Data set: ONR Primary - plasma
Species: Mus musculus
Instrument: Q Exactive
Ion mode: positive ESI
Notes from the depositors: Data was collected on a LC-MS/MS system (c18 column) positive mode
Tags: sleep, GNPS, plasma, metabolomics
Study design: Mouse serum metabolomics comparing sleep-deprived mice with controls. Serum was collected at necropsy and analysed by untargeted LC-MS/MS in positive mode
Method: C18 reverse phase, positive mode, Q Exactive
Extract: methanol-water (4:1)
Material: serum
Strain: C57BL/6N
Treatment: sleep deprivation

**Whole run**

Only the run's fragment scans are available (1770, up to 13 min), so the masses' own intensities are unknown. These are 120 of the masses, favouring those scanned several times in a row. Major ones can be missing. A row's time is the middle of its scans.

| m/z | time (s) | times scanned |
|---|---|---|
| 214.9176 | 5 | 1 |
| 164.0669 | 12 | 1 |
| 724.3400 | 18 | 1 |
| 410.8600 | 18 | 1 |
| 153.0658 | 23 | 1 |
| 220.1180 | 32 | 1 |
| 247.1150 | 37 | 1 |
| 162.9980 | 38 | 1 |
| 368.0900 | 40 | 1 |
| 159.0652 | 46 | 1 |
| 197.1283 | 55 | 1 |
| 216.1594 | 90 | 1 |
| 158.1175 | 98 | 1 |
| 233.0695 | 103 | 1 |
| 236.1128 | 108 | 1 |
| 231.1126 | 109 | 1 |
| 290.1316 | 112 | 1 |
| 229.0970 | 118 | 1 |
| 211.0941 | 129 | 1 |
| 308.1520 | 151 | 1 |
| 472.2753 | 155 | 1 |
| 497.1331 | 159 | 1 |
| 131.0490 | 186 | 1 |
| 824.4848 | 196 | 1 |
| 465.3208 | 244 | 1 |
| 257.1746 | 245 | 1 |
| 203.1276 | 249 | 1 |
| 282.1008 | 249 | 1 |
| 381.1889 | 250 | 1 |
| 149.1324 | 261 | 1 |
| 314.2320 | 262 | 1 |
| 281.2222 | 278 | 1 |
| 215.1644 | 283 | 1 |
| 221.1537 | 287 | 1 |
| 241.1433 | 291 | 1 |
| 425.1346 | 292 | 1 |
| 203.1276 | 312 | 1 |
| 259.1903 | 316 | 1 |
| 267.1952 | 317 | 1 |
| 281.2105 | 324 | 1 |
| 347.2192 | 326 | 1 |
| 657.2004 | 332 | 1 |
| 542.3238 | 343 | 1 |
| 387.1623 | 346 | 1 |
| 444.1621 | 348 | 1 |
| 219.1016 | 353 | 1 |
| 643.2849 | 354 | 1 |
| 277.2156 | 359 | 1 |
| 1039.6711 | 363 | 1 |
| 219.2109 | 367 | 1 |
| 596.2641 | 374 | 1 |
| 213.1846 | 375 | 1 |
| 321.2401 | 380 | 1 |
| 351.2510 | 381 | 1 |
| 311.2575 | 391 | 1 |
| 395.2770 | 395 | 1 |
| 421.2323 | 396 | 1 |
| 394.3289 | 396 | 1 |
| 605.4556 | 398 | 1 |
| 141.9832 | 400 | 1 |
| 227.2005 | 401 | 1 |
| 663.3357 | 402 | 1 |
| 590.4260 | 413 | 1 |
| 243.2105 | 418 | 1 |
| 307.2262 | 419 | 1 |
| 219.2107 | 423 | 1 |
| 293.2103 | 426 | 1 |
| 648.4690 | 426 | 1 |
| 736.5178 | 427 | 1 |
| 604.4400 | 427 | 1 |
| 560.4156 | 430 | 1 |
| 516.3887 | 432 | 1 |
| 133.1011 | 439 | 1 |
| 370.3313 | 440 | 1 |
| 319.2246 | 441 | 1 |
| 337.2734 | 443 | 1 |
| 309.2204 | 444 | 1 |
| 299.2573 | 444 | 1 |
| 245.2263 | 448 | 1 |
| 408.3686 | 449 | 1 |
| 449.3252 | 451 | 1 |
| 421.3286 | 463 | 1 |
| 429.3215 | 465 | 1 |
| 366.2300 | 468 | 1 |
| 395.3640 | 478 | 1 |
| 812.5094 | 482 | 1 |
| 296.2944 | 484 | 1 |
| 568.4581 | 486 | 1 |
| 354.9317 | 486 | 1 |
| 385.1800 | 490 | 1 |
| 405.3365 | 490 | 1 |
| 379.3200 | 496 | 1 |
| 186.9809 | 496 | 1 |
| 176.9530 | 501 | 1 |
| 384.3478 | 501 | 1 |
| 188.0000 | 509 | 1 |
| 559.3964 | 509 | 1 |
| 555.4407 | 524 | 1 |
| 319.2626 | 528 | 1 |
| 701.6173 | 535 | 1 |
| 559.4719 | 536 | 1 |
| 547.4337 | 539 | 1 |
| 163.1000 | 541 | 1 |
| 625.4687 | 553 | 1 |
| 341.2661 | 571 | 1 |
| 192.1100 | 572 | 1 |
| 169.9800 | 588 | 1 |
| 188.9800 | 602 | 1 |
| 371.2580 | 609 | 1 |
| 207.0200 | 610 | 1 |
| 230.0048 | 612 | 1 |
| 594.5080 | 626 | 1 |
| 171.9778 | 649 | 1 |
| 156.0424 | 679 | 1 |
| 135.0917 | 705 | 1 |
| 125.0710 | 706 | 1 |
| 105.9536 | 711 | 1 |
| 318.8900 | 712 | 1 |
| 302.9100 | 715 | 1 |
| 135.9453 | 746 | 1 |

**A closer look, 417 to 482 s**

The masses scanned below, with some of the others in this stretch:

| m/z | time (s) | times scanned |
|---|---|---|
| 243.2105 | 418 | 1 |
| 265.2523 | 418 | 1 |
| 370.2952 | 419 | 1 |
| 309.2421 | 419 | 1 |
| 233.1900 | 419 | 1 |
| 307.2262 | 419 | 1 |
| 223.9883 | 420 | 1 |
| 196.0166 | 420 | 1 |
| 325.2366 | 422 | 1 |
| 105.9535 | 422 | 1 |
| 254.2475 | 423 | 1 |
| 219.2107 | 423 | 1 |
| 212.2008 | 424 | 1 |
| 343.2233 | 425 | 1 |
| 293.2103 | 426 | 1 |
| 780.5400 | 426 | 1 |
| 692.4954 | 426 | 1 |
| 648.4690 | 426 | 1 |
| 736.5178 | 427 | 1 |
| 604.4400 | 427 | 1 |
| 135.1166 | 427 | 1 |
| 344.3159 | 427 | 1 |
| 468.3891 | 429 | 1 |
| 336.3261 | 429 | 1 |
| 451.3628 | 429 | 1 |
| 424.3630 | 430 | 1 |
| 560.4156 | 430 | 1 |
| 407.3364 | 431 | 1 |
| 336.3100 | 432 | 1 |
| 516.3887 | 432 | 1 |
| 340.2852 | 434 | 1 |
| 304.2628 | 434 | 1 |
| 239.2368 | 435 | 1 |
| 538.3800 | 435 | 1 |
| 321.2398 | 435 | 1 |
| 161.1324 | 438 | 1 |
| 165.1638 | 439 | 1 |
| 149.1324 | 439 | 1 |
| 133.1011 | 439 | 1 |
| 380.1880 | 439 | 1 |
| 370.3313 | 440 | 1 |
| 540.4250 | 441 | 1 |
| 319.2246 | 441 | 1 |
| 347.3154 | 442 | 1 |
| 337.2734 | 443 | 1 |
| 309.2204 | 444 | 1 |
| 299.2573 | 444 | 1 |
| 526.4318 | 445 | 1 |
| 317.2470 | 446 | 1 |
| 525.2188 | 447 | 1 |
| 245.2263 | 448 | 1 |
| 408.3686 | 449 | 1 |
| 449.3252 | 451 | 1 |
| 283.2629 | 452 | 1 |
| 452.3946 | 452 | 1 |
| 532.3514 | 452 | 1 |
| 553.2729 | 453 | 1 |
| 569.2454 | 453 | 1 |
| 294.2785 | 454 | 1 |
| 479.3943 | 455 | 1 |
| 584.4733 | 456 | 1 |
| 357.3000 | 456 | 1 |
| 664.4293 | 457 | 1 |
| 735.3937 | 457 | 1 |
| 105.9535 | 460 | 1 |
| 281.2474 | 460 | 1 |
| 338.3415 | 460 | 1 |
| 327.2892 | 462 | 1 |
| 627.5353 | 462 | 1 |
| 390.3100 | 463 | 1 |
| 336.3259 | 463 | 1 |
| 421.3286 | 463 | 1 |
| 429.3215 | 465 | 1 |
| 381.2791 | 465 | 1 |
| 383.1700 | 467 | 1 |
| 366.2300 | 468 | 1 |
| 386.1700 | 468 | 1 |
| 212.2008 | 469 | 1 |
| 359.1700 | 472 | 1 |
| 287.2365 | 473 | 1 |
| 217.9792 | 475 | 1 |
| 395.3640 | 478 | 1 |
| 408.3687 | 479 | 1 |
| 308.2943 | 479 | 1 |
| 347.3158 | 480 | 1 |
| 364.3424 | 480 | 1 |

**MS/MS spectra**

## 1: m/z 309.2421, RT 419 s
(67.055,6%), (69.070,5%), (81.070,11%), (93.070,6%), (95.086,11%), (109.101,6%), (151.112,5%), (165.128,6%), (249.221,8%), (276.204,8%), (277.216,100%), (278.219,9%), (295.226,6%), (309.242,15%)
Likely the lipid FA 18:3;O methyl ester (C19H32O3, [M+H]+). (p = 0.72).
Peak assignments:
  m/z 67.055 C5H7+
  m/z 69.070 C5H9+
  m/z 81.070 C6H9+
  m/z 93.070 C7H9+
  m/z 95.086 C7H11+
  m/z 109.101 C8H13+
  m/z 151.112 C10H15O+
  m/z 165.128 C11H17O+
  m/z 249.221 C17H29O+ (loss of C2H4O2)
  m/z 277.216 C18H29O2+ (loss of CH4O)
  m/z 295.226 C18H31O3+ (loss of CH2)
  m/z 309.242 C19H33O3+ precursor

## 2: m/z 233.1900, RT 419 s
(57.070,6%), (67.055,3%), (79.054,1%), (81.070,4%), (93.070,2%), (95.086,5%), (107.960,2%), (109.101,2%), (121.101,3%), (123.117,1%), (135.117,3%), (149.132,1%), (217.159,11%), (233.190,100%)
Ion formula C16H25O+; adduct and structure open. (p = 1.00).
Structure candidates for C16H24O [M+H]+, most likely first:
  1-(2,6,6-Trimethyl-2-cyclohexen-1-yl)-1,6-heptadien-3-one, C=CCCC(=O)C=CC1C(C)=CCCC1(C)C (0.07)
  2,6-ditert-butyl-4-ethenylphenol, C=Cc1cc(C(C)(C)C)c(O)c(C(C)(C)C)c1 (0.05)
  something else (0.88)
Peak assignments:
  m/z 57.070 C4H9+
  m/z 67.055 C5H7+
  m/z 79.054 C6H7+
  m/z 81.070 C6H9+
  m/z 93.070 C7H9+
  m/z 95.086 C7H11+
  m/z 109.101 C8H13+
  m/z 121.101 C9H13+
  m/z 123.117 C9H15+
  m/z 135.117 C10H15+ (loss of C6H10O)
  m/z 149.132 C11H17+ (loss of C5H8O)
  m/z 217.159 C15H21O+ (loss of CH4)
  m/z 233.190 C16H25O+ precursor

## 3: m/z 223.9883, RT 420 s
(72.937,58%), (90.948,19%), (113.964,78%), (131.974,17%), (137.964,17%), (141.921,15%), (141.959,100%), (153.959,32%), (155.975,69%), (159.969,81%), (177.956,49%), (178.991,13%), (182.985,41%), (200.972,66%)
Likely inorganic or metal-containing ion. (p = 0.80)

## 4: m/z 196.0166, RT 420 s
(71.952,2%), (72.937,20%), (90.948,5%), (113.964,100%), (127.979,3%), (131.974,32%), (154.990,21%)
Likely inorganic or metal-containing ion. (p = 0.80)

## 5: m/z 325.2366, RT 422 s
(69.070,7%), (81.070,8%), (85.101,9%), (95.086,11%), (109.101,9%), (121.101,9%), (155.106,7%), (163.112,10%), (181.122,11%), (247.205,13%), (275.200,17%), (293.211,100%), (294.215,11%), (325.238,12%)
C19H33O4+; most likely C19H32O4 as [M+H]+. No structure assigned. (p = 0.85).
Peak assignments:
  m/z 69.070 C5H9+
  m/z 81.070 C6H9+
  m/z 85.101 C6H13+
  m/z 95.086 C7H11+
  m/z 109.101 C8H13+
  m/z 121.101 C9H13+
  m/z 155.106 C9H15O2+
  m/z 163.112 C11H15O+
  m/z 181.122 C11H17O2+
  m/z 275.200 C18H27O2+
  m/z 293.211 C18H29O3+ (loss of CH4O)
  m/z 325.238 C19H33O4+ precursor

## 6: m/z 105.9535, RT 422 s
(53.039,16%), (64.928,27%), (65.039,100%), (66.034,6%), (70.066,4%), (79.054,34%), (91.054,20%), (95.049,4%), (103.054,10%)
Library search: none. No confident formula.

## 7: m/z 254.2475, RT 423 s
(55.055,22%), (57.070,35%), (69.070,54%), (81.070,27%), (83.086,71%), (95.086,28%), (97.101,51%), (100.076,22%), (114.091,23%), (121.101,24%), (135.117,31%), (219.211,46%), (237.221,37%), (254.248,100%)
C16H32NO+; most likely C16H31NO as [M+H]+. No structure assigned. (p = 0.75). Class: Fatty Acyls.
Peak assignments:
  m/z 55.055 C4H7+
  m/z 57.070 C4H9+
  m/z 69.070 C5H9+
  m/z 81.070 C6H9+
  m/z 83.086 C6H11+
  m/z 95.086 C7H11+
  m/z 97.101 C7H13+
  m/z 100.076 C5H10NO+
  m/z 114.091 C6H12NO+
  m/z 121.101 C9H13+
  m/z 135.117 C10H15+
  m/z 219.211 C16H27+ (loss of H2O + NH3)
  m/z 237.221 C16H29O+ (loss of NH3)
  m/z 254.248 C16H32NO+ precursor

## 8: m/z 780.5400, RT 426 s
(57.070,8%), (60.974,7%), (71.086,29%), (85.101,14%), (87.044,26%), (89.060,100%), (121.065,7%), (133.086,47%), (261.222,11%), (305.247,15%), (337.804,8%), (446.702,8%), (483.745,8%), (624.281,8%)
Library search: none. No confident formula. By mass alone: 133.086 C6H13O3+, 121.065 C8H9O+, 89.060 C4H9O2+, 87.044 C4H7O2+, 85.101 C6H13+, 71.086 C5H11+, 57.070 C4H9+. Possible markers: 133.086 (polyethylene glycol unit), 89.060 (polyethylene glycol unit).

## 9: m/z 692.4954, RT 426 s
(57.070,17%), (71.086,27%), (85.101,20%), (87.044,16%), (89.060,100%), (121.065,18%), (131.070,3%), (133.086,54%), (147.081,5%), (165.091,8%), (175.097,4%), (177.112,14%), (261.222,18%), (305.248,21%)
Level 3: related to the [M+NH4]+ ion of Nonoxynol-9, CCCCCCCCCc1ccc(OCCOCCOCCOCCOCCOCCOCCOCCOCCO)cc1, with +C3H6O (+58.0419 Da). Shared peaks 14, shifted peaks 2. Ion C36H70NO11+, neutral C36H66O11. The scaffold is a hypothesis.
Peak assignments:
  m/z 57.070 C4H9+
  m/z 71.086 C5H11+
  m/z 85.101 C6H13+
  m/z 87.044 C4H7O2+
  m/z 89.060 C4H9O2+
  m/z 121.065 C8H9O+
  m/z 131.070 C6H11O3+
  m/z 133.086 C6H13O3+
  m/z 147.081 C10H11O+
  m/z 165.091 C10H13O2+
  m/z 175.097 C8H15O4+
  m/z 177.112 C8H17O4+
  m/z 305.248 C20H33O2+

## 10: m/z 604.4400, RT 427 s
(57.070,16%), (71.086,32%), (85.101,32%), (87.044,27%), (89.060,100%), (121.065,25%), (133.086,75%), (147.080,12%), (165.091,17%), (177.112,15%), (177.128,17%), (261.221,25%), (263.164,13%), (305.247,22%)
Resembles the [M+NH4]+ spectrum of Nonoxynol-9 (CCCCCCCCCc1ccc(OCCOCCOCCOCCOCCOCCOCCOCCOCCO)cc1, m/z 634.4525); the precursor differs by -CH2O. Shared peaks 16, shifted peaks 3. So [M+NH4]+ of C32H58O9. The scaffold is a hypothesis.
Peak assignments:
  m/z 57.070 C4H9+
  m/z 71.086 C5H11+
  m/z 85.101 C6H13+
  m/z 87.044 C4H7O2+
  m/z 121.065 C8H9O+
  m/z 147.080 C10H11O+
  m/z 165.091 C10H13O2+
  m/z 261.221 C18H29O+
  m/z 305.247 C20H33O2+

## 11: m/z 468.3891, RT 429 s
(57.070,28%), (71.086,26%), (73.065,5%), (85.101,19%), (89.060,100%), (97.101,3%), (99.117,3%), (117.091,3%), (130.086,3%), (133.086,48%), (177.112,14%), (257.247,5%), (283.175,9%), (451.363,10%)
[M+NH4]+ of C24H50O7; a weak lead is Hexaethylene glycol monododecyl ether, CCCCCCCCCCCCOCCOCCOCCOCCOCCOCCO or something close to it. (p = 0.57). Class: Organooxygen compounds.
Peak assignments:
  m/z 57.070 C4H9+
  m/z 71.086 C5H11+
  m/z 73.065 C4H9O+
  m/z 85.101 C6H13+
  m/z 257.247 C16H33O2+
  m/z 283.175 C12H27O7+
  m/z 451.363 C24H51O7+ (loss of NH3)

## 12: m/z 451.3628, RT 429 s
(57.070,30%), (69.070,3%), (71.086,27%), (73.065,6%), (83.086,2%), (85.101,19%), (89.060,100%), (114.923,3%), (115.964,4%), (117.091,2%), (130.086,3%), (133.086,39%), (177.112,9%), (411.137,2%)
Elutes with scan 11, and the two masses fit one molecule, C24H50O7, as [M+NH4]+ there and [M+H]+ here. So this ion is probably C24H51O7+.
Peak assignments:
  m/z 57.070 C4H9+
  m/z 71.086 C5H11+
  m/z 73.065 C4H9O+
  m/z 85.101 C6H13+

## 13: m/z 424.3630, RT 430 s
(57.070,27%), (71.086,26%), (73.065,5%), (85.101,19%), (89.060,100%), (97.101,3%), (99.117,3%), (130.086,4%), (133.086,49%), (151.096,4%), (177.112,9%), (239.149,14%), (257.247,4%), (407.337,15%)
[M+NH4]+ of C22H46O6; a weak lead is Laureth-5, CCCCCCCCCCCCOCCOCCOCCOCCOCCO or something close to it. (p = 0.69). Class: Organooxygen compounds.
Peak assignments:
  m/z 57.070 C4H9+
  m/z 71.086 C5H11+
  m/z 73.065 C4H9O+
  m/z 85.101 C6H13+
  m/z 239.149 C10H23O6+
  m/z 407.337 C22H47O6+ (loss of NH3)

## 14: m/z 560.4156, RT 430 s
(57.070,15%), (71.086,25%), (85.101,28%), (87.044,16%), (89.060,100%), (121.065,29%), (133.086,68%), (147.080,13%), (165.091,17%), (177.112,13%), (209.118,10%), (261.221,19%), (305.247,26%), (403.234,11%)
Ion formula C30H58NO8+; adduct and structure open. (p = 0.99).
Peak assignments:
  m/z 57.070 C4H9+
  m/z 71.086 C5H11+
  m/z 85.101 C6H13+
  m/z 87.044 C4H7O2+
  m/z 121.065 C8H9O+
  m/z 147.080 C10H11O+
  m/z 165.091 C10H13O2+
  m/z 209.118 C12H17O3+
  m/z 261.221 C18H29O+
  m/z 305.247 C20H33O2+
  m/z 403.234 C20H35O8+

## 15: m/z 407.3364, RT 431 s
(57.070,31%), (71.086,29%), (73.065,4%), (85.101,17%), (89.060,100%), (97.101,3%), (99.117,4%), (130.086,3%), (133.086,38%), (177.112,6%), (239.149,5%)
Comes out with scan 13, and together they fit one molecule, C22H46O6, as [M+NH4]+ there and [M+H]+ here. So this ion is probably C22H47O6+.
Peak assignments:
  m/z 57.070 C4H9+
  m/z 71.086 C5H11+
  m/z 85.101 C6H13+
  m/z 239.149 C10H23O6+

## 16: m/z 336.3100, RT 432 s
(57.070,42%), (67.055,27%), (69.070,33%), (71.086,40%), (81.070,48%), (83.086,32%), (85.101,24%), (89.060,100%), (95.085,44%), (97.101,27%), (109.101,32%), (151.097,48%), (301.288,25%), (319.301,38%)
Likely Triethylene Glycol Monododecyl Ether, CCCCCCCCCCCCOCCOCCOCCO or a close isomer (C18H38O4, [M+NH4]+). (p = 0.72).
Structure candidates for C18H38O4 [M+NH4]+, most likely first:
  Triethylene Glycol Monododecyl Ether, CCCCCCCCCCCCOCCOCCOCCO (0.44)
  something else (0.56)
Peak assignments:
  m/z 57.070 C4H9+
  m/z 67.055 C5H7+
  m/z 69.070 C5H9+
  m/z 71.086 C5H11+
  m/z 81.070 C6H9+
  m/z 83.086 C6H11+
  m/z 85.101 C6H13+
  m/z 95.085 C7H11+
  m/z 97.101 C7H13+
  m/z 109.101 C8H13+
  m/z 151.097 C6H15O4+

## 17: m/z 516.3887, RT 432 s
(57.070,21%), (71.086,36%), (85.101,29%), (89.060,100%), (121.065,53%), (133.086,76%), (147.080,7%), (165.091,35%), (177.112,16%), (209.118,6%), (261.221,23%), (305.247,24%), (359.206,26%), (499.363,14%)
Ion formula C28H54NO7+; adduct and structure open. (p = 1.00).
Peak assignments:
  m/z 57.070 C4H9+
  m/z 71.086 C5H11+
  m/z 85.101 C6H13+
  m/z 121.065 C8H9O+
  m/z 147.080 C10H11O+
  m/z 165.091 C10H13O2+
  m/z 209.118 C12H17O3+
  m/z 261.221 C18H29O+
  m/z 359.206 C18H31O7+
  m/z 499.363 C28H51O7+ (loss of NH3)

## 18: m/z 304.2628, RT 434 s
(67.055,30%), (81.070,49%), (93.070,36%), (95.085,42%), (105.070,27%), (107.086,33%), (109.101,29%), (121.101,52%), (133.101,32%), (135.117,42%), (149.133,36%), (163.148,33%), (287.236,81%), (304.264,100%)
Ion formula C20H34NO+; adduct and structure open. (p = 1.00). Class: Fatty Acyls.
Peak assignments:
  m/z 67.055 C5H7+
  m/z 81.070 C6H9+
  m/z 93.070 C7H9+
  m/z 95.085 C7H11+
  m/z 105.070 C8H9+
  m/z 107.086 C8H11+
  m/z 109.101 C8H13+
  m/z 121.101 C9H13+
  m/z 133.101 C10H13+
  m/z 135.117 C10H15+
  m/z 149.133 C11H17+
  m/z 163.148 C12H19+
  m/z 287.236 C20H31O+ (loss of NH3)
  m/z 304.264 C20H34NO+ precursor

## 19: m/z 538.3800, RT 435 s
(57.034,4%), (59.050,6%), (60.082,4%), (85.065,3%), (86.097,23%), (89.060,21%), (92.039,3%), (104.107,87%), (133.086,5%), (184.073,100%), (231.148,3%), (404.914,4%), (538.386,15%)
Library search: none. No confident formula. By mass alone: 104.107 C5H14NO+, 89.060 C4H9O2+, 86.097 C5H12N+, 59.050 C3H7O+. Possible markers: 104.107 (choline), 89.060 (polyethylene glycol unit).

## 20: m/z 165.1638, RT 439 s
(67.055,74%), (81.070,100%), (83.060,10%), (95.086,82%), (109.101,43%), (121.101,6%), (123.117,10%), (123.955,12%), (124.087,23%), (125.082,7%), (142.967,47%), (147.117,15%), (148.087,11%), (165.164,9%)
Ion formula C12H21+; adduct and structure open. (p = 1.00).
Structure candidates for C12H22O [M+H-H2O]+, most likely first:
  Geosmin, CC1CCCC2(C)CCCCC12O (0.06)
  dodeca-3,5-dien-2-ol, CCCCCCC=CC=CC(C)O (0.06)
  CCC=CC=CC(O)CCCCC (in silico) (0.03)
  something else (0.85)
Peak assignments:
  m/z 67.055 C5H7+ (loss of C7H14)
  m/z 81.070 C6H9+ (loss of C6H12)
  m/z 95.086 C7H11+ (loss of C5H10)
  m/z 109.101 C8H13+ (loss of C4H8)
  m/z 121.101 C9H13+ (loss of C3H8)
  m/z 123.117 C9H15+ (loss of C3H6)
  m/z 165.164 C12H21+ precursor

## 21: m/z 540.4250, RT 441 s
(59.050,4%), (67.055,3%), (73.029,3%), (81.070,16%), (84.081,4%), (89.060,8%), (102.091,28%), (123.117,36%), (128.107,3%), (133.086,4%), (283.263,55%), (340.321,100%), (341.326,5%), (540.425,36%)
Ion formula C31H58NO6+; adduct and structure open. (p = 0.99). Class: Fatty Acyls.
Peak assignments:
  m/z 59.050 C3H7O+
  m/z 81.070 C6H9+
  m/z 102.091 C5H12NO+
  m/z 123.117 C9H15+
  m/z 283.263 C18H35O2+
  m/z 340.321 C21H42NO2+
  m/z 540.425 C31H58NO6+ precursor

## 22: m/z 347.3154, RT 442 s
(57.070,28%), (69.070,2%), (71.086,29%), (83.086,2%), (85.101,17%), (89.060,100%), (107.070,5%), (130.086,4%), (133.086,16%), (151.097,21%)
Ion formula C20H43O4+; adduct and structure open. (p = 1.00). Class: Organooxygen compounds.
Peak assignments:
  m/z 57.070 C4H9+
  m/z 71.086 C5H11+
  m/z 85.101 C6H13+
  m/z 107.070 C4H11O3+
  m/z 151.097 C6H15O4+

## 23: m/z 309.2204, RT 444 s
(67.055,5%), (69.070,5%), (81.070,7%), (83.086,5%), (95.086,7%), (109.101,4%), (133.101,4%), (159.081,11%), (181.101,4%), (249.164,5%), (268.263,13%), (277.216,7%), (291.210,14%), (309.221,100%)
Ion formula C22H29O+; adduct and structure open. May be an in-source fragment. (p = 0.90).
Peak assignments:
  m/z 67.055 C5H7+
  m/z 69.070 C5H9+
  m/z 81.070 C6H9+
  m/z 83.086 C6H11+
  m/z 95.086 C7H11+
  m/z 109.101 C8H13+
  m/z 133.101 C10H13+
  m/z 159.081 C11H11O+
  m/z 181.101 C14H13+
  m/z 249.164 C19H21+ (loss of C3H8O)
  m/z 291.210 C22H27+ (loss of H2O)
  m/z 309.221 C22H29O+ precursor

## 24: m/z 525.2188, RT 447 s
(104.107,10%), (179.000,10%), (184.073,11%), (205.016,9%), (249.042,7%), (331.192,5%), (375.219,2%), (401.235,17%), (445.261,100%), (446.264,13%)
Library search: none. No confident formula. Losses from the precursor: SO3 to 445.261. By mass alone: 104.107 C5H14NO+.

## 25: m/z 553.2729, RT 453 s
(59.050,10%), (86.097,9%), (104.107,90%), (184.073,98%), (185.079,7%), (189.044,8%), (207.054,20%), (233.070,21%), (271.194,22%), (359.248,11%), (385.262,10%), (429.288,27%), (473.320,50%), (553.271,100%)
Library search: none. No confident formula. By mass alone: 104.107 C5H14NO+, 86.097 C5H12N+, 59.050 C3H7O+. Possible markers: 104.107 (choline).

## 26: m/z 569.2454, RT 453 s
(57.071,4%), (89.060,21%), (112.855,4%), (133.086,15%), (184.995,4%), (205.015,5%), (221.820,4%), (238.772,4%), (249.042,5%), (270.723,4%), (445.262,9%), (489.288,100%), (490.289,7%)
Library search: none. No confident formula. Losses from the precursor: SO3 to 489.288. By mass alone: 133.086 C6H13O3+, 89.060 C4H9O2+. Possible markers: 89.060 (polyethylene glycol unit).

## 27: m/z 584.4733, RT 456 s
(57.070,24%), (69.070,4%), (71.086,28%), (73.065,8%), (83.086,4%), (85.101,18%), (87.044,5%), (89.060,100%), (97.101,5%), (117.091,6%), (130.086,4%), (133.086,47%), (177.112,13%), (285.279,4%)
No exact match. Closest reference: Polidocanol, CCCCCCCCCCCCOCCOCCOCCOCCOCCOCCOCCOCCOCCO ([M+NH4]+ 600.4681), shifted by -15.9949 (-O). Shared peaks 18, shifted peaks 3. Ion C30H66NO9+, neutral C30H62O9. Probably one oxygen fewer (a deoxy form); the site is not known. The link is tentative.
Peak assignments:
  m/z 57.070 C4H9+
  m/z 69.070 C5H9+
  m/z 71.086 C5H11+
  m/z 73.065 C4H9O+
  m/z 83.086 C6H11+
  m/z 85.101 C6H13+
  m/z 87.044 C4H7O2+
  m/z 89.060 C4H9O2+
  m/z 97.101 C7H13+
  m/z 117.091 C6H13O2+
  m/z 133.086 C6H13O3+
  m/z 177.112 C8H17O4+
  m/z 285.279 C18H37O2+

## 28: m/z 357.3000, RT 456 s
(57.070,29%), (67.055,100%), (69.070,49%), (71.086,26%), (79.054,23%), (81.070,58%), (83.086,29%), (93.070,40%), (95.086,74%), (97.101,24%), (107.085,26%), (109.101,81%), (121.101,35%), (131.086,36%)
C21H41O4+; most likely C21H40O4 as [M+H]+. No structure assigned. (p = 0.90). Class: Fatty Acyls.
Structure candidates for C21H40O4 [M+H]+, most likely first:
  Japanic acid, O=C(O)CCCCCCCCCCCCCCCCCCCC(=O)O (0.46)
  something else (0.54)
Peak assignments:
  m/z 57.070 C4H9+
  m/z 67.055 C5H7+
  m/z 69.070 C5H9+
  m/z 71.086 C5H11+
  m/z 79.054 C6H7+
  m/z 81.070 C6H9+
  m/z 83.086 C6H11+
  m/z 93.070 C7H9+
  m/z 95.086 C7H11+
  m/z 97.101 C7H13+
  m/z 107.085 C8H11+
  m/z 109.101 C8H13+
  m/z 121.101 C9H13+
  m/z 131.086 C10H11+

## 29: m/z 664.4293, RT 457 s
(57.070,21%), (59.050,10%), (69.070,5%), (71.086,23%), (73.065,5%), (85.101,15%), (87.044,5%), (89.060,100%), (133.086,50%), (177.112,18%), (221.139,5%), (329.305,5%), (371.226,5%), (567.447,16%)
Ion formula probably C30H66NO12S+. (p = 0.50).
Structure candidates for C30H62O12S [M+NH4]+, most likely first:
  CCCCCCCCCCCCCCOCCOCCOCCOCCOCCOCCOCCOCCOS(=O)(=O)O (0.45)
  something else (0.55)
Peak assignments:
  m/z 57.070 C4H9+
  m/z 59.050 C3H7O+
  m/z 69.070 C5H9+
  m/z 71.086 C5H11+
  m/z 73.065 C4H9O+
  m/z 85.101 C6H13+
  m/z 87.044 C4H7O2+
  m/z 89.060 C4H9O2+
  m/z 133.086 C6H13O3+
  m/z 177.112 C8H17O4+
  m/z 329.305 C20H41O3+
  m/z 371.226 C16H35O9+
  m/z 567.447 C30H63O9+ (loss of H3NO3S)

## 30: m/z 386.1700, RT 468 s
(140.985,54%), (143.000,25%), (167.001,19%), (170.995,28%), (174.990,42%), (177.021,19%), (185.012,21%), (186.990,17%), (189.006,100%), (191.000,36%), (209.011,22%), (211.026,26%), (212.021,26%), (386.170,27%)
Likely metal adduct ion. (p = 0.56)

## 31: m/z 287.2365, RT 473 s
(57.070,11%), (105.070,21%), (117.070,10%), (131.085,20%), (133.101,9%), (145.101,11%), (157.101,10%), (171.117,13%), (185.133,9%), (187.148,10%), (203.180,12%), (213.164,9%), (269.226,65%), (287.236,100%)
Ion formula C20H31O+; adduct and structure open. (p = 1.00).
Peak assignments:
  m/z 57.070 C4H9+
  m/z 105.070 C8H9+
  m/z 117.070 C9H9+
  m/z 131.085 C10H11+
  m/z 133.101 C10H13+
  m/z 145.101 C11H13+
  m/z 157.101 C12H13+
  m/z 171.117 C13H15+
  m/z 185.133 C14H17+
  m/z 187.148 C14H19+
  m/z 203.180 C15H23+ (loss of C5H8O)
  m/z 213.164 C16H21+ (loss of C4H10O)
  m/z 269.226 C20H29+ (loss of H2O)
  m/z 287.236 C20H31O+ precursor

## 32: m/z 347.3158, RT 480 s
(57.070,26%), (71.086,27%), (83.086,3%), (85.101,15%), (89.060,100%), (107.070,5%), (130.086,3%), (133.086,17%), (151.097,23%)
Ion formula C20H43O4+; adduct and structure open. (p = 1.00). Class: Organooxygen compounds.
Peak assignments:
  m/z 57.070 C4H9+
  m/z 71.086 C5H11+
  m/z 85.101 C6H13+
  m/z 107.070 C4H11O3+
  m/z 151.097 C6H15O4+

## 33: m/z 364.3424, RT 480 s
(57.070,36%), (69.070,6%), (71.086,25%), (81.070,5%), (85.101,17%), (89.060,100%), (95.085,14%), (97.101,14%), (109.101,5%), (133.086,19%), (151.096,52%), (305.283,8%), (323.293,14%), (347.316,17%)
[M+NH4]+ of C20H42O4; a weak lead is 2-[2-(2-tetradecoxyethoxy)ethoxy]ethanol, CCCCCCCCCCCCCCOCCOCCOCCO or something close to it. (p = 0.61). Class: Organooxygen compounds.
Peak assignments:
  m/z 57.070 C4H9+
  m/z 69.070 C5H9+
  m/z 71.086 C5H11+
  m/z 81.070 C6H9+
  m/z 85.101 C6H13+
  m/z 95.085 C7H11+
  m/z 97.101 C7H13+
  m/z 109.101 C8H13+
  m/z 151.096 C6H15O4+
  m/z 347.316 C20H43O4+ (loss of NH3)

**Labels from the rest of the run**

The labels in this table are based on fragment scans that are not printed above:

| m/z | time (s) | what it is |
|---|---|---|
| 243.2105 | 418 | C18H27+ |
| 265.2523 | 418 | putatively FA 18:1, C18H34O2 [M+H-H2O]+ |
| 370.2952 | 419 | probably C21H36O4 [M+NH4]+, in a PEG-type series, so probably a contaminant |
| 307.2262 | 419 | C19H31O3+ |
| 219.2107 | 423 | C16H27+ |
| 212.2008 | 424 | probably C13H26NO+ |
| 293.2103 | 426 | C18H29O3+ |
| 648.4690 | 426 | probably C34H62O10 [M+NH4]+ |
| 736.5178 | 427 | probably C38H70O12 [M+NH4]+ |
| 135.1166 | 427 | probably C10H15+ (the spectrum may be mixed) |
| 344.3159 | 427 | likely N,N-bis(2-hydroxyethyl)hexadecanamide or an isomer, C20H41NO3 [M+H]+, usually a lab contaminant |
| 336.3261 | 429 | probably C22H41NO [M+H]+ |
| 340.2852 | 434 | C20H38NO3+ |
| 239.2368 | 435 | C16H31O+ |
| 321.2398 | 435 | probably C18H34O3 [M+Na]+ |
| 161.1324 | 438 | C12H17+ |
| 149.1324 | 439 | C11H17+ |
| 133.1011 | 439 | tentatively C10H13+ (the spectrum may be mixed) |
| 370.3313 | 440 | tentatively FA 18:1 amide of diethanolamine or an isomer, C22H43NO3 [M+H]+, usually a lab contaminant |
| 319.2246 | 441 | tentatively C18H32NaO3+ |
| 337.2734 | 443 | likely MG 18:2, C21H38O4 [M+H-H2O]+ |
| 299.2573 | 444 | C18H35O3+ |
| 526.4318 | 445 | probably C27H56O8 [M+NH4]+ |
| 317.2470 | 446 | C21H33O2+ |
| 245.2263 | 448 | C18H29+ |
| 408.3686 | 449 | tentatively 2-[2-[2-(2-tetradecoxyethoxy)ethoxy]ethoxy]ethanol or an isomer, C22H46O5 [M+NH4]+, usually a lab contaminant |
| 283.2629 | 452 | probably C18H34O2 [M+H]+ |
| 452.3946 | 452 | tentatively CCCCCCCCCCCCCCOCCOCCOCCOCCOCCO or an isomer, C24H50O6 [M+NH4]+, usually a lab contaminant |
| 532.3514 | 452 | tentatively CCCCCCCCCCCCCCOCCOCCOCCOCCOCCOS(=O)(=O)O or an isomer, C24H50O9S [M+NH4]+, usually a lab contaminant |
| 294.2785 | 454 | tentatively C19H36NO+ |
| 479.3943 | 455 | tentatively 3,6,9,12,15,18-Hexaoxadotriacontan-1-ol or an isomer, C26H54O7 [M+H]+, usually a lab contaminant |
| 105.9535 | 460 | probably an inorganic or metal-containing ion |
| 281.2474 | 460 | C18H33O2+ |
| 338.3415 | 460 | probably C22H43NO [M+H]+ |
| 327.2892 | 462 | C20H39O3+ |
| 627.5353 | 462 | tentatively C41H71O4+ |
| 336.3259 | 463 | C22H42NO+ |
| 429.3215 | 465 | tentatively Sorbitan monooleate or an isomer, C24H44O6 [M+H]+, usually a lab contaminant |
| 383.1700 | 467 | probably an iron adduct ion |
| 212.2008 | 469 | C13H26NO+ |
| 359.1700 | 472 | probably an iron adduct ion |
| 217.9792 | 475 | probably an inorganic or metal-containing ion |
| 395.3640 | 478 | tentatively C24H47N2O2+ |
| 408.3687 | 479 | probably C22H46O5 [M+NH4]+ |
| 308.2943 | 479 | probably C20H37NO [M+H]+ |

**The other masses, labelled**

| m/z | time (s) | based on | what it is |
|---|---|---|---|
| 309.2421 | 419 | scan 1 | likely FA 18:3;O methyl ester, C19H32O3 [M+H]+ |
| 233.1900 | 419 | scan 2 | C16H25O+ |
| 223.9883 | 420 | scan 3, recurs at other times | probably an inorganic or metal-containing ion (perhaps background, or a peak's tail) |
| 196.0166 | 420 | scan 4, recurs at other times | probably an inorganic or metal-containing ion (perhaps background, or a peak's tail) |
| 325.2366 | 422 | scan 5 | probably C19H32O4 [M+H]+ |
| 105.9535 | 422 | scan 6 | not assigned |
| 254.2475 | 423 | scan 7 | probably C16H31NO [M+H]+ |
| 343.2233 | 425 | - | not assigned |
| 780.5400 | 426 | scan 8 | not assigned |
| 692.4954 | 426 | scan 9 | probably C36H66O11 [M+NH4]+ |
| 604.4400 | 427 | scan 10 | probably C32H58O9 [M+NH4]+ |
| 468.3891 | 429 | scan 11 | tentatively Hexaethylene glycol monododecyl ether or an isomer, C24H50O7 [M+NH4]+, usually a lab contaminant |
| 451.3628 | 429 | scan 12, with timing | probably [M+H]+ of the molecule that gives 468.3891 (tentatively Hexaethylene glycol monododecyl ether or an isomer), usually a lab contaminant |
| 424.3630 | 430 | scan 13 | tentatively Laureth-5 or an isomer, C22H46O6 [M+NH4]+, usually a lab contaminant |
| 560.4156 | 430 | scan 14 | C30H58NO8+ |
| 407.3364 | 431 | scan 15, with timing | probably [M+H]+ of the molecule that gives 424.3630 (tentatively Laureth-5 or an isomer), usually a lab contaminant |
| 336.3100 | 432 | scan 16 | likely Triethylene Glycol Monododecyl Ether or an isomer, C18H38O4 [M+NH4]+, usually a lab contaminant |
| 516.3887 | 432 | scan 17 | C28H54NO7+ |
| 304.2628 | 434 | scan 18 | C20H34NO+ |
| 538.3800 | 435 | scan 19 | not assigned |
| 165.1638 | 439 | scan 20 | C12H21+ |
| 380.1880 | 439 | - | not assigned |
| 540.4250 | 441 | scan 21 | C31H58NO6+ |
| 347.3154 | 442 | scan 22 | C20H43O4+ |
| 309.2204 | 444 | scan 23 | probably C22H29O+ |
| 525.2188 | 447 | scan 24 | not assigned |
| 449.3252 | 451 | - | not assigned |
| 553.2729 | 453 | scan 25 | not assigned |
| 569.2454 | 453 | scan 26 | not assigned |
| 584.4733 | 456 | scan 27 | probably C30H62O9 [M+NH4]+, in a PEG-type series, so probably a contaminant |
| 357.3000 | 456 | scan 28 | probably C21H40O4 [M+H]+ |
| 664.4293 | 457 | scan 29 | tentatively C30H66NO12S+, in a PEG-type series, so probably a contaminant |
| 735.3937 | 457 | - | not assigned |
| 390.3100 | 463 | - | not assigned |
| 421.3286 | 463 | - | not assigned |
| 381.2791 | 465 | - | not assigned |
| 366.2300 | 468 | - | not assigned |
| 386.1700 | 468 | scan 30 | probably a metal adduct ion |
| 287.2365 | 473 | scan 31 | C20H31O+ |
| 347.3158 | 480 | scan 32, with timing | probably [M+H]+ of the molecule that gives 364.3424 (tentatively 2-[2-(2-tetradecoxyethoxy)ethoxy]ethanol or an isomer), usually a lab contaminant |
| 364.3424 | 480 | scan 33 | tentatively 2-[2-(2-tetradecoxyethoxy)ethoxy]ethanol or an isomer, C20H42O4 [M+NH4]+, usually a lab contaminant |

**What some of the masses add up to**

- At 429 s, 2 masses probably come from one molecule, tentatively Hexaethylene glycol monododecyl ether or an isomer (C24H50O7), usually a lab contaminant: 468.3891 [M+NH4]+ and 451.3628 [M+H]+.
- At 430 s, 2 masses probably come from one molecule, tentatively Laureth-5 or an isomer (C22H46O6), usually a lab contaminant: 424.3630 [M+NH4]+ and 407.3364 [M+H]+.
- At 480 s, 2 masses probably come from one molecule, tentatively 2-[2-(2-tetradecoxyethoxy)ethoxy]ethanol or an isomer (C20H42O4), usually a lab contaminant: 364.3424 [M+NH4]+ and 347.3158 [M+H]+.